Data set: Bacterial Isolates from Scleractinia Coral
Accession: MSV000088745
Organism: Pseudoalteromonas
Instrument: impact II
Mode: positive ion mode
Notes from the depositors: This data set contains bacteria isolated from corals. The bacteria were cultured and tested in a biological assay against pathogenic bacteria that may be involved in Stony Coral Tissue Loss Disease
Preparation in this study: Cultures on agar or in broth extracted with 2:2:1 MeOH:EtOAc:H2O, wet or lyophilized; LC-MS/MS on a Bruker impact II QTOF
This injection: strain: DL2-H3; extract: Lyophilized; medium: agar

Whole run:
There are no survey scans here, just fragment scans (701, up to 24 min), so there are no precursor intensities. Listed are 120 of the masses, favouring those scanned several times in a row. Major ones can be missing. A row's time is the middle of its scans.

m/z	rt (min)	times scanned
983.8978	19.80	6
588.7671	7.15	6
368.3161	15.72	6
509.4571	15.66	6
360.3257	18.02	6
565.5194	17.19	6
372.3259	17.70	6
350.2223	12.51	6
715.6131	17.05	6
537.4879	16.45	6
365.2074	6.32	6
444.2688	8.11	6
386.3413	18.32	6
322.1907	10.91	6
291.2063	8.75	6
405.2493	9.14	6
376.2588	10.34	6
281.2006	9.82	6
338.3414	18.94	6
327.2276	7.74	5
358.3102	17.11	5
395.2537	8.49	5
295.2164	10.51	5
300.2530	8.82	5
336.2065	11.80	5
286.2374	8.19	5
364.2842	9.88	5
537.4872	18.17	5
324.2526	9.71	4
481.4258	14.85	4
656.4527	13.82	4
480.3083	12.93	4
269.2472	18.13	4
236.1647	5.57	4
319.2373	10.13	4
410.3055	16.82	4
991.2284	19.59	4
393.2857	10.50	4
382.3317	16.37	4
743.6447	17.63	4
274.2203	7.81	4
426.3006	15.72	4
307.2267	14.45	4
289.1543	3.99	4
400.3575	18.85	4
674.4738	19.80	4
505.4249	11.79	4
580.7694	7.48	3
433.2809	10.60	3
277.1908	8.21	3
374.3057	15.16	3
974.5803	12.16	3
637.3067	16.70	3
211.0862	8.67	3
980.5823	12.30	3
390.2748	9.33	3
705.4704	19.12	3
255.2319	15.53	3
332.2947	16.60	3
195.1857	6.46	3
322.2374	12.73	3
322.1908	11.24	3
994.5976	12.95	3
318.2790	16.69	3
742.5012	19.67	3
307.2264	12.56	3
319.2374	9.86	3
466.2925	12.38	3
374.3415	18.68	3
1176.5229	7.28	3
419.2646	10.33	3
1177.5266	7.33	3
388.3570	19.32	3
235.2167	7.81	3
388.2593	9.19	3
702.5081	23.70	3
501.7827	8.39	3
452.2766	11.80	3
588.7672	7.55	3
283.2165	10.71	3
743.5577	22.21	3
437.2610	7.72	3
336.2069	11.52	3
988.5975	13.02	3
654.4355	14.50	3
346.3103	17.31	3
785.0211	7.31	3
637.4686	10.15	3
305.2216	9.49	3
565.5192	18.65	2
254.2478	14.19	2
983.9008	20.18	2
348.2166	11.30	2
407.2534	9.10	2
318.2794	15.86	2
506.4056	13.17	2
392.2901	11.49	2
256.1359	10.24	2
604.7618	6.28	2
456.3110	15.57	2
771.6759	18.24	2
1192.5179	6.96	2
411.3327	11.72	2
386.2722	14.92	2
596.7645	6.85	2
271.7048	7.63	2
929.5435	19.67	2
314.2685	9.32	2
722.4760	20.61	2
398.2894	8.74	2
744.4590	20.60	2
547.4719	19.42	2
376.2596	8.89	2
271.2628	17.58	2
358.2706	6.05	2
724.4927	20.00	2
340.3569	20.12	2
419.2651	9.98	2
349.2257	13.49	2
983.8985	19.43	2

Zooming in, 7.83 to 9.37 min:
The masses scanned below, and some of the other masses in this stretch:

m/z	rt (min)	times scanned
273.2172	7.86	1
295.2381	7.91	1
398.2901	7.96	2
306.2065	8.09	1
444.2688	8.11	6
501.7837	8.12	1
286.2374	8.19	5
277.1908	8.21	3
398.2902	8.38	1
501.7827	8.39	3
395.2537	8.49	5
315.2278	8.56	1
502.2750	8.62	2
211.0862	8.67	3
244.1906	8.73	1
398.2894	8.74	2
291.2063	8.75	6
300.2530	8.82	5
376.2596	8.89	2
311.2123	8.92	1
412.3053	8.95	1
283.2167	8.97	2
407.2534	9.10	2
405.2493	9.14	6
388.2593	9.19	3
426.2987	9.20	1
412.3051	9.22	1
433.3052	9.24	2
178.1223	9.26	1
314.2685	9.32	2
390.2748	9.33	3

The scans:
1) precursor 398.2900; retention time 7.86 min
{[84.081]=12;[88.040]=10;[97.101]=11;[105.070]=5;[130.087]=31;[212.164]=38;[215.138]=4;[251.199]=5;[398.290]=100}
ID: Composition C22H40NO5+; not identified further. (p = 0.98).
Annotated peaks: 84.081 C5H10N+ | 88.040 C3H6NO2+ | 97.101 C7H13+ | 105.070 C8H9+ | 130.087 C6H12NO2+ | 212.164 C12H22NO2+ | 398.290 precursor

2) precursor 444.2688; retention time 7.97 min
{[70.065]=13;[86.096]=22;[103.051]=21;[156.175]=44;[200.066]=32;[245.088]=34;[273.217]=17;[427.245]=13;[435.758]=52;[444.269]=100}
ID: By mass alone: 156.175 C10H22N+, 103.051 C3H7N2O2+, 86.096 C5H12N+, 70.065 C4H8N+. Often a marker: 86.096 (leucine or isoleucine immonium), 70.065 (proline immonium); isomers are possible.

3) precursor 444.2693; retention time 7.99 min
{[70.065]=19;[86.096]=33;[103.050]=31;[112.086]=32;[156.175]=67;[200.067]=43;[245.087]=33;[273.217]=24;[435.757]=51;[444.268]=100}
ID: By mass alone: 156.175 C10H22N+, 112.086 C5H10N3+, 103.050 C3H7N2O2+, 86.096 C5H12N+, 70.065 C4H8N+. Often a marker: 86.096 (leucine or isoleucine immonium), 70.065 (proline immonium); isomers are possible.

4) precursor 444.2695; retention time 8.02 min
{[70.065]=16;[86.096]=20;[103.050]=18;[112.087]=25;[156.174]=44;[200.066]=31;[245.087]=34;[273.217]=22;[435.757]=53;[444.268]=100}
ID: By mass alone: 156.174 C10H22N+, 112.087 C5H10N3+, 103.050 C3H7N2O2+, 86.096 C5H12N+, 70.065 C4H8N+. Often a marker: 86.096 (leucine or isoleucine immonium), 70.065 (proline immonium); isomers are possible.

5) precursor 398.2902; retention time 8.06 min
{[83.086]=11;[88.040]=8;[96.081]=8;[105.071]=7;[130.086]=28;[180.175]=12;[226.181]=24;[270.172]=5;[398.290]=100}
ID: Tentative composition C22H40NO5+. (p = 0.77).
Annotated peaks: 83.086 C6H11+ | 88.040 C3H6NO2+ | 96.081 C6H10N+ | 105.071 C8H9+ | 130.086 C6H12NO2+ | 180.175 C12H22N+ | 226.181 C13H24NO2+ | 398.290 precursor

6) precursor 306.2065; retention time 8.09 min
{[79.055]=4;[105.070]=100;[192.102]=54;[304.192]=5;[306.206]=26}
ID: Likely formula C18H27NO3 ([M+H]+, ion C18H28NO3+). (p = 0.87). Likely class: Carboxylic acids and derivatives.
Annotated peaks: 105.070 C8H9+ | 192.102 C11H14NO2+ | 306.206 precursor

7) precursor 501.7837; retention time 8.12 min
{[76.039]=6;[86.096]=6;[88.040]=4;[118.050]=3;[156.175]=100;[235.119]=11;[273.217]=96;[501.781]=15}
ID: By mass alone: 156.175 C10H22N+, 86.096 C5H12N+, 76.039 C2H6NO2+.

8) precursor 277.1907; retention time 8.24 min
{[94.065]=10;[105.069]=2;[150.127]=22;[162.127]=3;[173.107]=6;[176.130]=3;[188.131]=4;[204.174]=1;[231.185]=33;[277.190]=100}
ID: Composition C16H25N2O2+; not identified further. (p = 0.99).
Annotated peaks: 94.065 C6H8N+ | 105.069 C8H9+ | 150.127 C10H16N+ | 162.127 C11H16N+ | 173.107 C11H13N2+ | 188.131 C12H16N2+• | 204.174 C14H22N+ (loss of C2H3NO2) | 231.185 C15H23N2+ (loss of CH2O2) | 277.190 precursor

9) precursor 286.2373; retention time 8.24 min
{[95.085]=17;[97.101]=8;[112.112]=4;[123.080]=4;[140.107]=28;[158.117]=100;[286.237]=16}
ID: Likely formula C16H31NO3 ([M+H]+, ion C16H32NO3+). (p = 0.76).
Annotated peaks: 95.085 C7H11+ | 97.101 C7H13+ | 112.112 C7H14N+ | 140.107 C8H14NO+ | 158.117 C8H16NO2+ | 286.237 precursor

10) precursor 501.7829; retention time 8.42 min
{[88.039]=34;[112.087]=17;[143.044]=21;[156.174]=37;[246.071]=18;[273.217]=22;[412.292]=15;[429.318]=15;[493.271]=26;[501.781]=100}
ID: By mass alone: 143.044 C5H7N2O3+, 112.087 C5H10N3+, 88.039 C3H6NO2+.

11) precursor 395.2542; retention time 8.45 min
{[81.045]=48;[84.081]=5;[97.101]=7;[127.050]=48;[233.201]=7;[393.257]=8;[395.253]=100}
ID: Losses from the precursor: C6H10O5 to 233.201. Ranked ion formulas (unconfirmed): C21H35N2O5+, score 0.79. Top candidate: [M+H]+ of C21H34N2O5. Assuming C21H35N2O5+: fragment formulas: 233.201 C15H25N2+, 127.050 C5H7N2O2+, 97.101 C7H13+, 84.081 C5H10N+, 81.045 C4H5N2+.

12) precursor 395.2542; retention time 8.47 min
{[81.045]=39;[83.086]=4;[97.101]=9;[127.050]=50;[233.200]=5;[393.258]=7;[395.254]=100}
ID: Ranked ion formulas (unconfirmed): C21H35N2O5+, score 0.66. Top candidate: [M+H]+ of C21H34N2O5. Assuming C21H35N2O5+: fragment formulas: 127.050 C5H7N2O2+, 97.101 C7H13+, 83.086 C6H11+, 81.045 C4H5N2+.

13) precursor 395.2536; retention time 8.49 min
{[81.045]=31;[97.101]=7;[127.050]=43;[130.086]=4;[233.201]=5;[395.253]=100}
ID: Tentative composition C21H35N2O5+. (p = 0.60).
Annotated peaks: 81.045 C4H5N2+ | 97.101 C7H13+ | 127.050 C5H7N2O2+ | 130.086 C6H12NO2+ | 233.201 C15H25N2+ | 395.253 precursor

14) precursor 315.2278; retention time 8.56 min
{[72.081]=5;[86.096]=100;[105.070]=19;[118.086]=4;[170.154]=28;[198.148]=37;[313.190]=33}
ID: Likely formula C16H30N2O4 ([M+H]+, ion C16H31N2O4+). (p = 0.98).
Annotated peaks: 72.081 C4H10N+ | 86.096 C5H12N+ | 105.070 C8H9+ | 170.154 C10H20NO+ | 198.148 C11H20NO2+

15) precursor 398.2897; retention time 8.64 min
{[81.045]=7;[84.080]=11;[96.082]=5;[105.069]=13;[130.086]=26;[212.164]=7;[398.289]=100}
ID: Tentative composition C22H40NO5+. (p = 0.59).
Annotated peaks: 84.080 C5H10N+ | 105.069 C8H9+ | 130.086 C6H12NO2+ | 212.164 C12H22NO2+ | 398.289 precursor

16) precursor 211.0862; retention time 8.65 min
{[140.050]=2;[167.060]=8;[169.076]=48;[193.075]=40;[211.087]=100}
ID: [M+H]+ of C13H10N2O; best candidate, uncertain: 1-acetyl beta carboline, CC(=O)c1nccc2c1[nH]c1ccccc12. (p = 0.57).
Ranked candidates for C13H10N2O [M+H]+: 57% 1-acetyl beta carboline, CC(=O)c1nccc2c1[nH]c1ccccc12 | 4% 1-(9H-pyrido[3,4-b]indol-3-yl)ethanone, CC(=O)c1cc2c(cn1)[nH]c1ccccc12 | 39% other
Annotated peaks: 140.050 C10H6N+ (loss of C3H5NO) | 167.060 C11H7N2+ (loss of C2H4O) | 169.076 C11H9N2+ (loss of C2H2O) | 193.075 C13H9N2+ (loss of H2O) | 211.087 precursor

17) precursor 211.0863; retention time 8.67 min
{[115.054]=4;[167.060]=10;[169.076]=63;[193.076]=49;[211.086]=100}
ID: Likely 1-acetyl beta carboline, CC(=O)c1nccc2c1[nH]c1ccccc12 (C13H10N2O, [M+H]+). (p = 0.74).
Ranked candidates for C13H10N2O [M+H]+: 74% 1-acetyl beta carboline, CC(=O)c1nccc2c1[nH]c1ccccc12 | 5% 1-(3H-benzo[e]benzimidazol-2-yl)ethanone, CC(=O)c1nc2c(ccc3ccccc32)[nH]1 | 21% other
Annotated peaks: 115.054 C9H7+ (loss of C4H4N2O) | 167.060 C11H7N2+ (loss of C2H4O) | 169.076 C11H9N2+ (loss of C2H2O) | 193.076 C13H9N2+ (loss of H2O) | 211.086 precursor

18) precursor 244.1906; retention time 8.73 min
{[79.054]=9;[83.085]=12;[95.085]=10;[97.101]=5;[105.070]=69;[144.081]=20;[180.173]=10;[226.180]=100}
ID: Likely formula C13H25NO3 ([M+H]+, ion C13H26NO3+). (p = 0.92).
Annotated peaks: 79.054 C6H7+ | 83.085 C6H11+ | 95.085 C7H11+ | 97.101 C7H13+ | 105.070 C8H9+ | 226.180 C13H24NO2+ (loss of H2O)

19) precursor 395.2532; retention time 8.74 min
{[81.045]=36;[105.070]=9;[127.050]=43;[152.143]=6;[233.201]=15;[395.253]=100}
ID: Tentative composition C21H35N2O5+. (p = 0.60).
Annotated peaks: 81.045 C4H5N2+ | 105.070 C8H9+ | 127.050 C5H7N2O2+ | 152.143 C10H18N+ | 233.201 C15H25N2+ | 395.253 precursor

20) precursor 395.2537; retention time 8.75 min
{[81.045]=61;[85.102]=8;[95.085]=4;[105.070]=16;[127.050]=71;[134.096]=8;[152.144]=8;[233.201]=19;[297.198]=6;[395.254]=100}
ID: Tentative composition C21H35N2O5+. (p = 0.76).
Annotated peaks: 81.045 C4H5N2+ | 85.102 C6H13+ | 95.085 C7H11+ | 105.070 C8H9+ | 127.050 C5H7N2O2+ | 134.096 C9H12N+ | 152.144 C10H18N+ | 233.201 C15H25N2+ | 395.254 precursor

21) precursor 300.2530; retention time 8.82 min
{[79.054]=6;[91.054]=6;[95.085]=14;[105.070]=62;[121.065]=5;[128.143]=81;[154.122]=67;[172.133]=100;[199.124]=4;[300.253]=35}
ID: Composition C17H34NO3+; not identified further. (p = 0.97).
Annotated peaks: 79.054 C6H7+ | 91.054 C7H7+ | 95.085 C7H11+ | 105.070 C8H9+ | 121.065 C8H9O+ | 128.143 C8H18N+ | 154.122 C9H16NO+ | 172.133 C9H18NO2+ | 300.253 precursor

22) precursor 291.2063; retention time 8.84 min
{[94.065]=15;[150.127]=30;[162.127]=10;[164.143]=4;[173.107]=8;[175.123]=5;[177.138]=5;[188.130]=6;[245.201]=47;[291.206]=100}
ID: Likely formula C17H26N2O2 ([M+H]+, ion C17H27N2O2+). (p = 0.85). Likely class: Carboxylic acids and derivatives.
Annotated peaks: 94.065 C6H8N+ | 150.127 C10H16N+ | 162.127 C11H16N+ | 164.143 C11H18N+ | 173.107 C11H13N2+ | 175.123 C11H15N2+ | 177.138 C11H17N2+ | 188.130 C12H16N2+• | 245.201 C16H25N2+ (loss of CH2O2) | 291.206 precursor

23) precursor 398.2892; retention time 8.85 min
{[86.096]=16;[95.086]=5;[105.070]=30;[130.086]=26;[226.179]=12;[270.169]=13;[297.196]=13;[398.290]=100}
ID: Tentative composition C22H40NO5+. (p = 0.71).
Ranked candidates for C22H36O5 [M+NH4]+: 29% Limaprost, CCCCC(C)CC(O)C=CC1C(O)CC(=O)C1CCCCC=CC(=O)O | 71% other
Annotated peaks: 86.096 C5H12N+ | 95.086 C7H11+ | 105.070 C8H9+ | 130.086 C6H12NO2+ | 226.179 C13H24NO2+ | 270.169 C14H24NO4+ | 398.290 precursor

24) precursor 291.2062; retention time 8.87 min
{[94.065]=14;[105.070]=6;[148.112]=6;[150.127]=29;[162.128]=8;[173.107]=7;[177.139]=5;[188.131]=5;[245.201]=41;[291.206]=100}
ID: Likely formula C17H26N2O2 ([M+H]+, ion C17H27N2O2+). (p = 0.85). Likely class: Carboxylic acids and derivatives.
Annotated peaks: 94.065 C6H8N+ | 105.070 C8H9+ | 148.112 C10H14N+ | 150.127 C10H16N+ | 162.128 C11H16N+ | 173.107 C11H13N2+ | 177.139 C11H17N2+ | 188.131 C12H16N2+• | 245.201 C16H25N2+ (loss of CH2O2) | 291.206 precursor

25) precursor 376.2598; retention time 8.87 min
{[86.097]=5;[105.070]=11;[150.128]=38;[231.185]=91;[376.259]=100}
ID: Tentative composition C21H34N3O3+. (p = 0.81).
Annotated peaks: 86.097 C5H12N+ | 105.070 C8H9+ | 150.128 C10H16N+ | 231.185 C15H23N2+ | 376.259 precursor

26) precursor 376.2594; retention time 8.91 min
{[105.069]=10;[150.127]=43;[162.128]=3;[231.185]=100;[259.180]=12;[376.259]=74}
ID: Tentative composition C21H34N3O3+. (p = 0.60).
Annotated peaks: 105.069 C8H9+ | 150.127 C10H16N+ | 231.185 C15H23N2+ | 259.180 C16H23N2O+ | 376.259 precursor

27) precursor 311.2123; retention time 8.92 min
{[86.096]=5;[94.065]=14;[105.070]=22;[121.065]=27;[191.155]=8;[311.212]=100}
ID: Tentative composition C20H27N2O+. (p = 0.64).
Annotated peaks: 86.096 C5H12N+ | 94.065 C6H8N+ | 105.070 C8H9+ | 121.065 C8H9O+ | 191.155 C12H19N2+ | 311.212 precursor

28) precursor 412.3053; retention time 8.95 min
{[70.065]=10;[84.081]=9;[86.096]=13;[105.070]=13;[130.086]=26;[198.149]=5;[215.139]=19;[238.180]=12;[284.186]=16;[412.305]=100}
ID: By mass alone: 105.070 C8H9+, 86.096 C5H12N+, 84.081 C5H10N+, 70.065 C4H8N+. Often a marker: 86.096 (leucine or isoleucine immonium), 84.081 (lysine or pipecolate immonium), 70.065 (proline immonium); isomers are possible.

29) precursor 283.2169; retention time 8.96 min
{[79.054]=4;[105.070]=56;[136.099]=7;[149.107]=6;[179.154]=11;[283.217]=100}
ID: Composition C19H27N2+; not identified further. (p = 0.99).
Annotated peaks: 79.054 C6H7+ | 105.070 C8H9+ | 136.099 C8H12N2+• | 149.107 C9H13N2+ | 179.154 C11H19N2+ | 283.217 precursor

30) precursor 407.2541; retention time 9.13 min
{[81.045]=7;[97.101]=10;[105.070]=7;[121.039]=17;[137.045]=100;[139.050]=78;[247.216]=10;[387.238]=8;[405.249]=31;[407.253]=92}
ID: By mass alone: 139.050 C6H7N2O2+, 105.070 C8H9+, 97.101 C7H13+, 81.045 C4H5N2+.

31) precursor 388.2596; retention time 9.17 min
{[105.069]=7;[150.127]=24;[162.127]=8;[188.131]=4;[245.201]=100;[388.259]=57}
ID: Tentative composition C22H34N3O3+. (p = 0.79).
Annotated peaks: 105.069 C8H9+ | 150.127 C10H16N+ | 162.127 C11H16N+ | 245.201 C16H25N2+ | 388.259 precursor

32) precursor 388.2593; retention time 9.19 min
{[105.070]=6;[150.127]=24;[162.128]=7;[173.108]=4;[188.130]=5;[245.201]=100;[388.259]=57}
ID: Tentative composition C22H34N3O3+. A better scan would help confirm this. (p = 0.78).
Annotated peaks: 105.070 C8H9+ | 150.127 C10H16N+ | 162.128 C11H16N+ | 245.201 C16H25N2+ | 388.259 precursor

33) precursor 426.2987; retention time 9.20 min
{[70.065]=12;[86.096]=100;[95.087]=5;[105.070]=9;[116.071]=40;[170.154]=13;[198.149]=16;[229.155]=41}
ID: By mass alone: 116.071 C5H10NO2+, 105.070 C8H9+, 86.096 C5H12N+, 70.065 C4H8N+. Often a marker: 86.096 (leucine or isoleucine immonium); isomers are possible.

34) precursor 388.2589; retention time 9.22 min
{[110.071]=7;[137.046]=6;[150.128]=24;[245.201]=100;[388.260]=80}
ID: Tentative composition C22H34N3O3+. (p = 0.52).
Annotated peaks: 110.071 C5H8N3+ | 150.128 C10H16N+ | 245.201 C16H25N2+ | 388.260 precursor

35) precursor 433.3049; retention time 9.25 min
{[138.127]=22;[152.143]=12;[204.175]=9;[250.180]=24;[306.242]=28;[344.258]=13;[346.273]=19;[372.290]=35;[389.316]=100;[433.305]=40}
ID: Likely formula C25H40N2O4 ([M+H]+, ion C25H41N2O4+). (p = 0.72).
Annotated peaks: 138.127 C9H16N+ | 152.143 C10H18N+ | 204.175 C14H22N+ | 250.180 C15H24NO2+ | 306.242 C19H32NO2+ | 344.258 C22H34NO2+ (loss of C3H7NO2) | 346.273 C22H36NO2+ (loss of C3H5NO2) | 372.290 C24H38NO2+ (loss of CH3NO2) | 389.316 C24H41N2O2+ (loss of CO2) | 433.305 precursor

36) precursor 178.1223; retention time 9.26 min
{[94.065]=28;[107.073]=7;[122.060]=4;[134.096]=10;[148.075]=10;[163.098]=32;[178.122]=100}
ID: Likely formula C11H15NO ([M+H]+, ion C11H16NO+). (p = 0.88).
Annotated peaks: 94.065 C6H8N+ (loss of C5H8O) | 107.073 C7H9N+• | 122.060 C7H8NO+ (loss of C4H8) | 134.096 C9H12N+ (loss of C2H4O) | 148.075 C9H10NO+ (loss of C2H6) | 163.098 C10H13NO+• | 178.122 precursor

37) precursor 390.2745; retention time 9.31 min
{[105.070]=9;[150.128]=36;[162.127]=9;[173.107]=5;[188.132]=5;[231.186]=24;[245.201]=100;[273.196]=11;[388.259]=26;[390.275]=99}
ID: Tentative composition C22H36N3O3+. (p = 0.61).
Annotated peaks: 105.070 C8H9+ | 150.128 C10H16N+ | 173.107 C11H13N2+ | 231.186 C15H23N2+ | 245.201 C16H25N2+ | 273.196 C17H25N2O+ | 390.275 precursor

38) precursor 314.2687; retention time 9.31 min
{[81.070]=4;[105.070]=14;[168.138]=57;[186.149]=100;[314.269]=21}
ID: Likely formula C18H35NO3 ([M+H]+, ion C18H36NO3+). (p = 0.74).
Annotated peaks: 81.070 C6H9+ | 105.070 C8H9+ | 168.138 C10H18NO+ | 186.149 C10H20NO2+ | 314.269 precursor

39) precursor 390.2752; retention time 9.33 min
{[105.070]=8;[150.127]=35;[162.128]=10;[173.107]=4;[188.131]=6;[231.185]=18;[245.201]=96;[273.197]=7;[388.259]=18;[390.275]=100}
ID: Tentative composition C22H36N3O3+. (p = 0.61).
Annotated peaks: 105.070 C8H9+ | 150.127 C10H16N+ | 162.128 C11H16N+ | 231.185 C15H23N2+ | 245.201 C16H25N2+ | 273.197 C17H25N2O+ | 390.275 precursor

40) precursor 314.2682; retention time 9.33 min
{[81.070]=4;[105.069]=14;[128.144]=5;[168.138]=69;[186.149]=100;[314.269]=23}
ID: Likely formula C18H35NO3 ([M+H]+, ion C18H36NO3+). (p = 0.75).
Annotated peaks: 105.069 C8H9+ | 128.144 C8H18N+ | 168.138 C10H18NO+ | 186.149 C10H20NO2+ | 314.269 precursor

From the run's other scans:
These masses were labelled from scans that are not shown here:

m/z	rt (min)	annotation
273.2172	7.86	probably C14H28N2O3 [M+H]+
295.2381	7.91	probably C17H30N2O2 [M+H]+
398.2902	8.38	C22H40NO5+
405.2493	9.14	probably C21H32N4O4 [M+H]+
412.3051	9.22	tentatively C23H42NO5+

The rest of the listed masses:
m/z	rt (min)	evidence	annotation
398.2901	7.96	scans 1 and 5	C22H40NO5+
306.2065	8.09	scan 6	probably C18H27NO3 [M+H]+
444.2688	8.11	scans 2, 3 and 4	unlabelled
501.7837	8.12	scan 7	unlabelled
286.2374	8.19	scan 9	probably C16H31NO3 [M+H]+
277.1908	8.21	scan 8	C16H25N2O2+
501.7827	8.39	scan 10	unlabelled
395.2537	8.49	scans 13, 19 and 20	tentatively C21H35N2O5+
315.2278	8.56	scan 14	probably C16H30N2O4 [M+H]+
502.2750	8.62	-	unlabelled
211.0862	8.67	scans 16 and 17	likely 1-acetyl beta carboline, C13H10N2O [M+H]+
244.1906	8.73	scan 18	probably C13H25NO3 [M+H]+
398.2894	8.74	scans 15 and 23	tentatively C22H40NO5+
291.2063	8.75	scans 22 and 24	probably C17H26N2O2 [M+H]+
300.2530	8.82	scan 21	C17H34NO3+
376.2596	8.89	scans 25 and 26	tentatively C21H34N3O3+
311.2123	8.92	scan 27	tentatively C20H27N2O+
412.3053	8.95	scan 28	unlabelled
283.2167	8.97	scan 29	C19H27N2+
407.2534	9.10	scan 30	unlabelled
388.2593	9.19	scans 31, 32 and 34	tentatively C22H34N3O3+
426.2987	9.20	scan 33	unlabelled
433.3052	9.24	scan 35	probably C25H40N2O4 [M+H]+
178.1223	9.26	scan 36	probably C11H15NO [M+H]+
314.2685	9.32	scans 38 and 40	probably C18H35NO3 [M+H]+
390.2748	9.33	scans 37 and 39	tentatively C22H36N3O3+